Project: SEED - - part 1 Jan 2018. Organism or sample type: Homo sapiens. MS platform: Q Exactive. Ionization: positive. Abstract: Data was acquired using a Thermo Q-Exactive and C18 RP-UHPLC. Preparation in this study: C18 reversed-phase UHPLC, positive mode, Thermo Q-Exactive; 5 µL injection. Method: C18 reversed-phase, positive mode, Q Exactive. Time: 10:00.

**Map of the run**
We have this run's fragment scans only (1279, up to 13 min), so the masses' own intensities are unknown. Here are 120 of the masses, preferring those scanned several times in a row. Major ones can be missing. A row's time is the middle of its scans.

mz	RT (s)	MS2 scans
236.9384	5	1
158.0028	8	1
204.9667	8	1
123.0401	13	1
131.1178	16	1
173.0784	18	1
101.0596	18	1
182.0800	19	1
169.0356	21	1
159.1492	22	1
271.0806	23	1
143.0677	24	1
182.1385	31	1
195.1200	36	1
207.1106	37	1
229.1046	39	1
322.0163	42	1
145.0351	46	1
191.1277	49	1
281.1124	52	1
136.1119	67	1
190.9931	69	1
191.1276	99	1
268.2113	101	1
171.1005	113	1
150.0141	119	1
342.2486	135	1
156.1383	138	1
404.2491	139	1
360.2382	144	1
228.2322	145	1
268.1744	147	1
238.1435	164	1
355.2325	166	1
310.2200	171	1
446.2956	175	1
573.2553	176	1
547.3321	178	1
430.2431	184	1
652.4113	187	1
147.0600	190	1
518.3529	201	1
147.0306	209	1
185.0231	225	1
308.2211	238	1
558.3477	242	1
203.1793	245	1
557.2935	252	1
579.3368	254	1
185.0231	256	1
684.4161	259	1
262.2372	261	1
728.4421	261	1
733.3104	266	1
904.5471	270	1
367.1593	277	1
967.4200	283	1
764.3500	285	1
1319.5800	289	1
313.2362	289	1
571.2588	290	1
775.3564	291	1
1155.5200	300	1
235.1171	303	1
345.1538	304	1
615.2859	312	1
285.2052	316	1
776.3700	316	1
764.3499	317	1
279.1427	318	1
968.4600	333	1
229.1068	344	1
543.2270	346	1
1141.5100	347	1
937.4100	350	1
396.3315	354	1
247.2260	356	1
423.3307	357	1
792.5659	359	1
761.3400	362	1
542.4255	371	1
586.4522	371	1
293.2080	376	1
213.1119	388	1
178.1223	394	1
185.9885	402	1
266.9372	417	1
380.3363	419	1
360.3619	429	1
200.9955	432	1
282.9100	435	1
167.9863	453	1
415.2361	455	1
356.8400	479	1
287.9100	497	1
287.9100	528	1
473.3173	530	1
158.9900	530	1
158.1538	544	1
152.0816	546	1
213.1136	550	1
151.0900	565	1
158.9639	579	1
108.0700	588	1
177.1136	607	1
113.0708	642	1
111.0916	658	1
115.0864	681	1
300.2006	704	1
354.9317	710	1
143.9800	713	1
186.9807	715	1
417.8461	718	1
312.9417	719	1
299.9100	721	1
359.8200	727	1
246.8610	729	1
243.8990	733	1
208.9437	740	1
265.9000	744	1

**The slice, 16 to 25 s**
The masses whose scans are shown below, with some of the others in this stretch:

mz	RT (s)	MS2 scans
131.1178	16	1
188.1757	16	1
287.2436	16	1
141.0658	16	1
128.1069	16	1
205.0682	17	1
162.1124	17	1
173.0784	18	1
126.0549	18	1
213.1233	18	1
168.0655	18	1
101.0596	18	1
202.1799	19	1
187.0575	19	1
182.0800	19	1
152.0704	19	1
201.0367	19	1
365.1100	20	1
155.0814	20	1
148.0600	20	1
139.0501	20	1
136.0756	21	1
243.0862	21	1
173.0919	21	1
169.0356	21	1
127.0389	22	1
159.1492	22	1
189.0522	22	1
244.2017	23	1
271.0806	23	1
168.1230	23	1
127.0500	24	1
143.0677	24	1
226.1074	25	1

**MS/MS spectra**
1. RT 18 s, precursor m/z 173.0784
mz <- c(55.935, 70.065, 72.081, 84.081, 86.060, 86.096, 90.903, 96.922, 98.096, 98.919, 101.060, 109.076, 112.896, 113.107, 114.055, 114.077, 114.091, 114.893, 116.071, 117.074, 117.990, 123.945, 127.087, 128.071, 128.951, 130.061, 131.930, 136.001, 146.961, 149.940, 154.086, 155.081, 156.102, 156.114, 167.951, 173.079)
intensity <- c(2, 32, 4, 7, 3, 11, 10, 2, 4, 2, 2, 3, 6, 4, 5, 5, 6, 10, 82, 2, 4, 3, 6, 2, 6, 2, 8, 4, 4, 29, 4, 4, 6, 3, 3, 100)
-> Reads as inorganic or metal-containing ion. This scan alone may not settle the call. (p = 0.78)

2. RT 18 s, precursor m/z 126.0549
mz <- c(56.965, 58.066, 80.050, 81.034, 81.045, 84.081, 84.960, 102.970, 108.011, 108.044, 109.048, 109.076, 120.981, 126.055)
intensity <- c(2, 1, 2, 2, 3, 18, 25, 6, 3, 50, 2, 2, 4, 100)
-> Likely formula C6H7NO2 ([M+H]+, ion C6H8NO2+). (p = 0.98).
Annotated peaks: m/z 126.055 C6H8NO2+ precursor | m/z 108.044 C6H6NO+ (H2O lost) | m/z 81.034 C5H5O+ (CH3NO lost) | m/z 80.050 C5H6N+ (CH2O2 lost)
Possible structures for C6H7NO2 [M+H]+ (probability): 4-Aminocatechol, Nc1ccc(O)c(O)c1 (0.08) | 4-aminobenzene-1,3-diol, Nc1ccc(O)cc1O (0.06) | other (0.86)

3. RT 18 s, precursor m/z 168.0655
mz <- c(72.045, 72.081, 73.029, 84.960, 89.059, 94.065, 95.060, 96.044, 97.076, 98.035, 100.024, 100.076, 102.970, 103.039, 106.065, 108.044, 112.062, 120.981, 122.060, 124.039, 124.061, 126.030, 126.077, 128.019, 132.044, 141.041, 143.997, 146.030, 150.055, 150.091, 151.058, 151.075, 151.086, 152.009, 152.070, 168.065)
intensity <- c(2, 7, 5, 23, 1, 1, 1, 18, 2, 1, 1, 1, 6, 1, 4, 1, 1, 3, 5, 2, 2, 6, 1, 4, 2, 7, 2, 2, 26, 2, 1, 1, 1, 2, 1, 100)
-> Likely formula C8H9NO3 ([M+H]+, ion C8H10NO3+). (p = 0.76).
Annotated peaks: m/z 168.065 C8H10NO3+ precursor | m/z 150.055 C8H8NO2+ (H2O lost) | m/z 132.044 C8H6NO+ (2 H2O lost) | m/z 124.039 C6H6NO2+ (C2H4O lost) | m/z 122.060 C7H8NO+ (CH2O2 lost) | m/z 106.065 C7H8N+ (CH2O3 lost) | m/z 103.039 C4H7O3+ (C4H3N lost) | m/z 96.044 C5H6NO+ (C3H4O2 lost) | m/z 73.029 C3H5O2+ (C5H5NO lost) | m/z 72.045 C3H6NO+ (C5H4O2 lost)

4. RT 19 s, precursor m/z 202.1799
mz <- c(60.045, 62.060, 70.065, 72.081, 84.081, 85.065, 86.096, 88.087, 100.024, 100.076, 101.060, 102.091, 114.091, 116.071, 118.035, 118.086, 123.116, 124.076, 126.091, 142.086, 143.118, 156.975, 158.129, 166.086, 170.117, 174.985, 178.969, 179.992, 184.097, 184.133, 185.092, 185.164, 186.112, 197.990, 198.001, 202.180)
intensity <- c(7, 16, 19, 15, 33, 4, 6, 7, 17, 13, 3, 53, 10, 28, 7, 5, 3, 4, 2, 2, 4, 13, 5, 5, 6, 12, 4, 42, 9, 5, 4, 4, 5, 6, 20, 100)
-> Ion formula probably C11H24NO2+. (p = 0.53).
Annotated peaks: m/z 202.180 C11H24NO2+ precursor | m/z 123.116 C9H15+ | m/z 118.086 C5H12NO2+ (C6H12 lost) | m/z 116.071 C5H10NO2+ (C6H14 lost) | m/z 114.091 C6H12NO+ (C5H12O lost) | m/z 102.091 C5H12NO+ | m/z 101.060 C5H9O2+ | m/z 100.076 C5H10NO+ | m/z 86.096 C5H12N+ | m/z 85.065 C5H9O+ | m/z 84.081 C5H10N+ | m/z 72.081 C4H10N+ | m/z 70.065 C4H8N+ | m/z 62.060 C2H8NO+ | m/z 60.045 C2H6NO+

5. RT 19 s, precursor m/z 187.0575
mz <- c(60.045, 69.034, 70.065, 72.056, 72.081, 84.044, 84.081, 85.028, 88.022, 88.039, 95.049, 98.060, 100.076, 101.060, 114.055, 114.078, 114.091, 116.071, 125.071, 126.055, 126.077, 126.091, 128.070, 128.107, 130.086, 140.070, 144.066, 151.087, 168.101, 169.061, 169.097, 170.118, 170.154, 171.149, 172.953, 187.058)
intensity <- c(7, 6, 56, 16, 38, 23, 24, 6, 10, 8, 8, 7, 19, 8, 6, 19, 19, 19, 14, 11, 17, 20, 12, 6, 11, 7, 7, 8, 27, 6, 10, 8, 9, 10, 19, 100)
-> Low-mass fragments fit 114.055 C5H8NO2+, 101.060 C5H9O2+, 84.044 C4H6NO+.

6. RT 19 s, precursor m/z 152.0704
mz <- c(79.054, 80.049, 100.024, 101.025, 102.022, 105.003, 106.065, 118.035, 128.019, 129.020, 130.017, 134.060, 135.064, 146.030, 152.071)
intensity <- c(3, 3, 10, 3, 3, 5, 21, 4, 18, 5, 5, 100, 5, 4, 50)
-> Ion formula C8H10NO2+; adduct and structure open. (p = 0.92).
Annotated peaks: m/z 152.071 C8H10NO2+ precursor | m/z 134.060 C8H8NO+ (H2O lost) | m/z 106.065 C7H8N+ (CH2O2 lost)
Possible structures for C8H11NO3 [M+H-H2O]+ (probability): 1-(2-hydroxyethyl)-5-(hydroxymethyl)pyrrole-2-carbaldehyde, O=Cc1ccc(CO)n1CCO (0.48) | other (0.52)

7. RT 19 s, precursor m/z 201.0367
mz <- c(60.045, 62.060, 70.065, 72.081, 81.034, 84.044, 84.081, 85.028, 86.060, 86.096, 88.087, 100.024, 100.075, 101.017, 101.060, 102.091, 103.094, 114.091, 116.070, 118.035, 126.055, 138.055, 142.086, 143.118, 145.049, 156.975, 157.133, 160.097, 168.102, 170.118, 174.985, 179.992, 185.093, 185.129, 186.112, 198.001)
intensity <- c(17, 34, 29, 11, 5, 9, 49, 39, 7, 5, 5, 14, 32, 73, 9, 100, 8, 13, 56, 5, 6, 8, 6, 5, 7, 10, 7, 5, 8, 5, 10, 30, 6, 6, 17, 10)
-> Low-mass fragments fit 101.060 C5H9O2+, 85.028 C4H5O2+.

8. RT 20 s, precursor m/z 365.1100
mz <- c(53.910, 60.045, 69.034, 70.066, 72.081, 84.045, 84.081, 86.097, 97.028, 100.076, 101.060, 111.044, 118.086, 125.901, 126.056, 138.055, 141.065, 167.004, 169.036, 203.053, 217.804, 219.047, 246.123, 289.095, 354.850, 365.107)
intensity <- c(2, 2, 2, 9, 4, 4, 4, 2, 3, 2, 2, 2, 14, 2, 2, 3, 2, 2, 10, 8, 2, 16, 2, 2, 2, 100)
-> Low-mass fragments fit 141.065 C6H9N2O2+, 118.086 C5H12NO2+, 111.044 C6H7O2+, 101.060 C5H9O2+, 100.076 C5H10NO+, 97.028 C5H5O2+, 86.097 C5H12N+, 84.081 C5H10N+, 84.045 C4H6NO+, 72.081 C4H10N+, 70.066 C4H8N+, 69.034 C4H5O+, 60.045 C2H6NO+.

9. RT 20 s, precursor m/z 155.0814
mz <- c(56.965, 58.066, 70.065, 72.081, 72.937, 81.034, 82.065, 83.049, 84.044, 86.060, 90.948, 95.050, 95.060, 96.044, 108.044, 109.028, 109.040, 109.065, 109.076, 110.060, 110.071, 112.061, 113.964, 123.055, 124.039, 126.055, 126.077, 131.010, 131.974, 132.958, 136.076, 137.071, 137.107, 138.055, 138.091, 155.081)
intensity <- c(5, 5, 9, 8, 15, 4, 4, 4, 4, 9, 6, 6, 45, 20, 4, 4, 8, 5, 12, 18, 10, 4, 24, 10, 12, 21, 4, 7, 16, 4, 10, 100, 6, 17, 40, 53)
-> Likely formula C7H10N2O2 ([M+H]+, ion C7H11N2O2+). (p = 0.78).
Annotated peaks: m/z 155.081 C7H11N2O2+ precursor | m/z 138.055 C7H8NO2+ (NH3 lost) | m/z 137.071 C7H9N2O+ (H2O lost) | m/z 126.055 C6H8NO2+ (CH3N lost) | m/z 124.039 C6H6NO2+ (CH5N lost) | m/z 123.055 C6H7N2O+ (CH4O lost) | m/z 110.060 C6H8NO+ (CH3NO lost) | m/z 109.076 C6H9N2+ (CH2O2 lost) | m/z 109.040 C5H5N2O+ (C2H6O lost) | m/z 96.044 C5H6NO+ (C2H5NO lost) | m/z 95.060 C5H7N2+ (C2H4O2 lost) | m/z 95.050 C6H7O+ (CH4N2O lost) | m/z 86.060 C4H8NO+ (C3H3NO lost) | m/z 83.049 C5H7O+ (C2H4N2O lost) | m/z 81.034 C5H5O+ (C2H6N2O lost) | m/z 72.081 C4H10N+ (C3HNO2 lost) | m/z 70.065 C4H8N+ (C3H3NO2 lost) | m/z 58.066 C3H8N+ (C4H3NO2 lost)

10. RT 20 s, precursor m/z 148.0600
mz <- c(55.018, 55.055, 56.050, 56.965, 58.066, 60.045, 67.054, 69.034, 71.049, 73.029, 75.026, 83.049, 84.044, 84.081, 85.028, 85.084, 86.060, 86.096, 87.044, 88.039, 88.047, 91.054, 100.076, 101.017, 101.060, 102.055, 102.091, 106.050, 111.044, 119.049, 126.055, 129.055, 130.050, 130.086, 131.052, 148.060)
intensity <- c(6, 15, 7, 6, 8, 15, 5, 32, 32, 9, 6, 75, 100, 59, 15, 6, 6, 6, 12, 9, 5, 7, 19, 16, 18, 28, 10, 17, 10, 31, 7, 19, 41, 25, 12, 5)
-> Ion formula C5H10NO4+; adduct and structure open. This scan alone may not settle the call. (p = 0.90).
Annotated peaks: m/z 148.060 C5H10NO4+ precursor | m/z 130.050 C5H8NO3+ (H2O lost) | m/z 106.050 C3H8NO3+ (C2H2O lost) | m/z 102.055 C4H8NO2+ (CH2O2 lost) | m/z 88.039 C3H6NO2+ (C2H4O2 lost) | m/z 87.044 C4H7O2+ (CH3NO2 lost) | m/z 86.060 C4H8NO+ (CH2O3 lost) | m/z 85.028 C4H5O2+ (CH5NO2 lost) | m/z 84.044 C4H6NO+ (CH2O2 + H2O lost) | m/z 73.029 C3H5O2+ (C2H5NO2 lost) | m/z 71.049 C4H7O+ (CH3NO3 lost) | m/z 69.034 C4H5O+ (CH5NO3 lost) | m/z 60.045 C2H6NO+ (C3H4O3 lost) | m/z 58.066 C3H8N+ (C2H2O4 lost) | m/z 56.050 C3H6N+ (C2H4O4 lost) | m/z 55.055 C4H7+ (CH3NO4 lost) | m/z 55.018 C3H3O+ (C2H7NO3 lost)

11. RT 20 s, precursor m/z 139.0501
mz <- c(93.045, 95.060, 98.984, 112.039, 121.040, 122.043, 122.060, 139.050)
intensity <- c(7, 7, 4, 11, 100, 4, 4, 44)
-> [M+H]+ of C6H6N2O2, probably Urocanic acid, O=C(O)C=Cc1cnc[nH]1. (p = 0.88).
Annotated peaks: m/z 139.050 C6H7N2O2+ precursor | m/z 121.040 C6H5N2O+ (H2O lost) | m/z 112.039 C5H6NO2+ (HCN lost) | m/z 95.060 C5H7N2+ (CO2 lost) | m/z 93.045 C5H5N2+ (CH2O2 lost)
Possible structures for C6H6N2O2 [M+H]+ (probability): Urocanic acid, O=C(O)C=Cc1cnc[nH]1 (0.88) | other (0.12)

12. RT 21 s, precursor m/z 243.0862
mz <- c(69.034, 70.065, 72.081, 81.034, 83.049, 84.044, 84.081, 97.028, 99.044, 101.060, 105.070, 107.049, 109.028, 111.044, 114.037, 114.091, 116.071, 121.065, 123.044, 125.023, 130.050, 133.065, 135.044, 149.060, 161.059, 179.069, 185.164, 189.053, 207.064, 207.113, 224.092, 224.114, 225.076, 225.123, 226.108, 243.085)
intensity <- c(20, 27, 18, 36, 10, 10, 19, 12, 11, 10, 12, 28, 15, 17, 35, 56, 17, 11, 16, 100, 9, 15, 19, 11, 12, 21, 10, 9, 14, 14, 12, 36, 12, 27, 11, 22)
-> Mass differences fit H2O to 225.076, CH2O2 + H2O to 179.069, C5H8O4 to 111.044, C6H10O5 to 81.034. Low-mass fragments fit 125.023 C6H5O3+, 123.044 C7H7O2+, 121.065 C8H9O+, 111.044 C6H7O2+, 109.028 C6H5O2+, 107.049 C7H7O+, 105.070 C8H9+, 101.060 C5H9O2+, 99.044 C5H7O2+, 97.028 C5H5O2+, 84.081 C5H10N+, 84.044 C4H6NO+, 83.049 C5H7O+, 81.034 C5H5O+, 72.081 C4H10N+, 70.065 C4H8N+, 69.034 C4H5O+.

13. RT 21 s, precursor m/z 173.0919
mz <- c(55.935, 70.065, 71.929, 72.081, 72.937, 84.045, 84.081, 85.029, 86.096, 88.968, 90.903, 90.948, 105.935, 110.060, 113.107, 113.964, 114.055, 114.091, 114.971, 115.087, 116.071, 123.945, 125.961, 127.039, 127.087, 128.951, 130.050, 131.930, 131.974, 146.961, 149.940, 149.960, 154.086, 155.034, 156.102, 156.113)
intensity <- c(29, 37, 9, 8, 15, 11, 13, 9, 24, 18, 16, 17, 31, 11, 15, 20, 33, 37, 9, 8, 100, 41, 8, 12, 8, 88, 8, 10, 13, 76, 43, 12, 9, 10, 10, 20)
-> Likely Glycyl-L-proline, NCC(=O)N1CCCC1C(=O)O or a close isomer (C7H12N2O3, [M+H]+).

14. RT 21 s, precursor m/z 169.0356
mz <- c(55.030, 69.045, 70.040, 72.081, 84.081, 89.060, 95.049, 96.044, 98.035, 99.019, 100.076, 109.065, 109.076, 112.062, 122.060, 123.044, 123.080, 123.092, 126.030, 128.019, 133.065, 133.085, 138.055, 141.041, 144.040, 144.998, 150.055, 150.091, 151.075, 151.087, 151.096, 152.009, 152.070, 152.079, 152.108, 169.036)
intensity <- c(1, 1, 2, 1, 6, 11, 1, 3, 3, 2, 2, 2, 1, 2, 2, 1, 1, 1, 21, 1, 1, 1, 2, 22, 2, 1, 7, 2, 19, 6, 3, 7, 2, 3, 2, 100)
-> Likely formula C5H4N4O3 ([M+H]+, ion C5H5N4O3+).

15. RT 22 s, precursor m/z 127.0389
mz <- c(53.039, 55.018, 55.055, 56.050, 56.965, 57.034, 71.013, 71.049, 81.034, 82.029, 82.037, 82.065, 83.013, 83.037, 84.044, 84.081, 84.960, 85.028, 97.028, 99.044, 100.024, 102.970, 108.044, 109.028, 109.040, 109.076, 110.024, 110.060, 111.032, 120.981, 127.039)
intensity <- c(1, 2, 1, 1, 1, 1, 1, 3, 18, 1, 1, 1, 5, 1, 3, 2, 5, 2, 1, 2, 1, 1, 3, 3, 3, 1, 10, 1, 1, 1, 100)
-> Mass differences fit H2O to 109.028, CH2O2 to 81.034. Low-mass fragments fit 109.028 C6H5O2+, 99.044 C5H7O2+, 85.028 C4H5O2+, 83.013 C4H3O2+, 81.034 C5H5O+, 71.049 C4H7O+, 57.034 C3H5O+, 55.018 C3H3O+, 53.039 C4H5+.

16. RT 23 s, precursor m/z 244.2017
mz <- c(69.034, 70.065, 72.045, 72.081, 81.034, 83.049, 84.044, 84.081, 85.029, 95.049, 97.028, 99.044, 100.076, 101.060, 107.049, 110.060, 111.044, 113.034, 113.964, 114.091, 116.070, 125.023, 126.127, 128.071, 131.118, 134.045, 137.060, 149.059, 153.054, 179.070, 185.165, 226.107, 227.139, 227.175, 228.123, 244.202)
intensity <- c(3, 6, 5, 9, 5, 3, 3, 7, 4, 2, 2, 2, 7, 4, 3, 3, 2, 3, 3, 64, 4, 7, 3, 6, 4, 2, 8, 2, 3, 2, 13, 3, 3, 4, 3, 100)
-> Ion formula C12H26N3O2+; adduct and structure open. (p = 0.97).
Annotated peaks: m/z 244.202 C12H26N3O2+ precursor | m/z 227.175 C12H23N2O2+ (NH3 lost) | m/z 185.165 C10H21N2O+ (C2H5NO lost) | m/z 131.118 C6H15N2O+ | m/z 128.071 C6H10NO2+ | m/z 126.127 C8H16N+ | m/z 116.070 C5H10NO2+ | m/z 114.091 C6H12NO+ | m/z 110.060 C6H8NO+ | m/z 107.049 C7H7O+ | m/z 101.060 C5H9O2+ | m/z 100.076 C5H10NO+ | m/z 85.029 C4H5O2+ | m/z 84.081 C5H10N+ | m/z 84.044 C4H6NO+ | m/z 83.049 C5H7O+ | m/z 81.034 C5H5O+ | m/z 72.081 C4H10N+ | m/z 72.045 C3H6NO+ | m/z 70.065 C4H8N+ | m/z 69.034 C4H5O+

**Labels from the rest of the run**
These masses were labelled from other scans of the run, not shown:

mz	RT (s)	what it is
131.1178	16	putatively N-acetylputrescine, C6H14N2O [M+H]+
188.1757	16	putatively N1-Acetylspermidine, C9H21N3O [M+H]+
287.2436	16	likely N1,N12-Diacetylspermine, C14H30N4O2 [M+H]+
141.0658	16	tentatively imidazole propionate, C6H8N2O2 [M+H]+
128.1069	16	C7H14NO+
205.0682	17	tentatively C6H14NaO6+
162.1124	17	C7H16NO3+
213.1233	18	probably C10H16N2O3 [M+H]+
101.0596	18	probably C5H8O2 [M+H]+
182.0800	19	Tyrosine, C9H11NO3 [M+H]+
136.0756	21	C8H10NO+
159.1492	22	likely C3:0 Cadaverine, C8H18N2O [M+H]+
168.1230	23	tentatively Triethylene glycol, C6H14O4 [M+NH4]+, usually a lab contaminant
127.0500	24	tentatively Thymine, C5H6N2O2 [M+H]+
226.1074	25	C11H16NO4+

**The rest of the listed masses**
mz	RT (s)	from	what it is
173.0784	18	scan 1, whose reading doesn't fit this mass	unassigned
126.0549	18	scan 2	probably C6H7NO2 [M+H]+
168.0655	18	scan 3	probably C8H9NO3 [M+H]+
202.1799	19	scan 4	tentatively C11H24NO2+
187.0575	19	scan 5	unassigned
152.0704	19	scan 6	C8H10NO2+
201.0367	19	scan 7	unassigned
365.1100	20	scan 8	unassigned
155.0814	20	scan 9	probably C7H10N2O2 [M+H]+
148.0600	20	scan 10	probably C5H10NO4+
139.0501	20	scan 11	likely Urocanic acid, C6H6N2O2 [M+H]+
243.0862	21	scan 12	unassigned
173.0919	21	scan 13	likely Glycyl-L-proline or an isomer, C7H12N2O3 [M+H]+
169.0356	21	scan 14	probably C5H4N4O3 [M+H]+
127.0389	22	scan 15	unassigned
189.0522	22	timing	probably [M+K]+ of the molecule that gives 168.1230 (tentatively Triethylene glycol), usually a lab contaminant
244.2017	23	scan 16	C12H26N3O2+
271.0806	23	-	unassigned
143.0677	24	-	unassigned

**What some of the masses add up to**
- At 23 s, 2 masses probably come from one molecule, tentatively Triethylene glycol (C6H14O4), usually a lab contaminant: 168.1230 [M+NH4]+ and 189.0522 [M+K]+.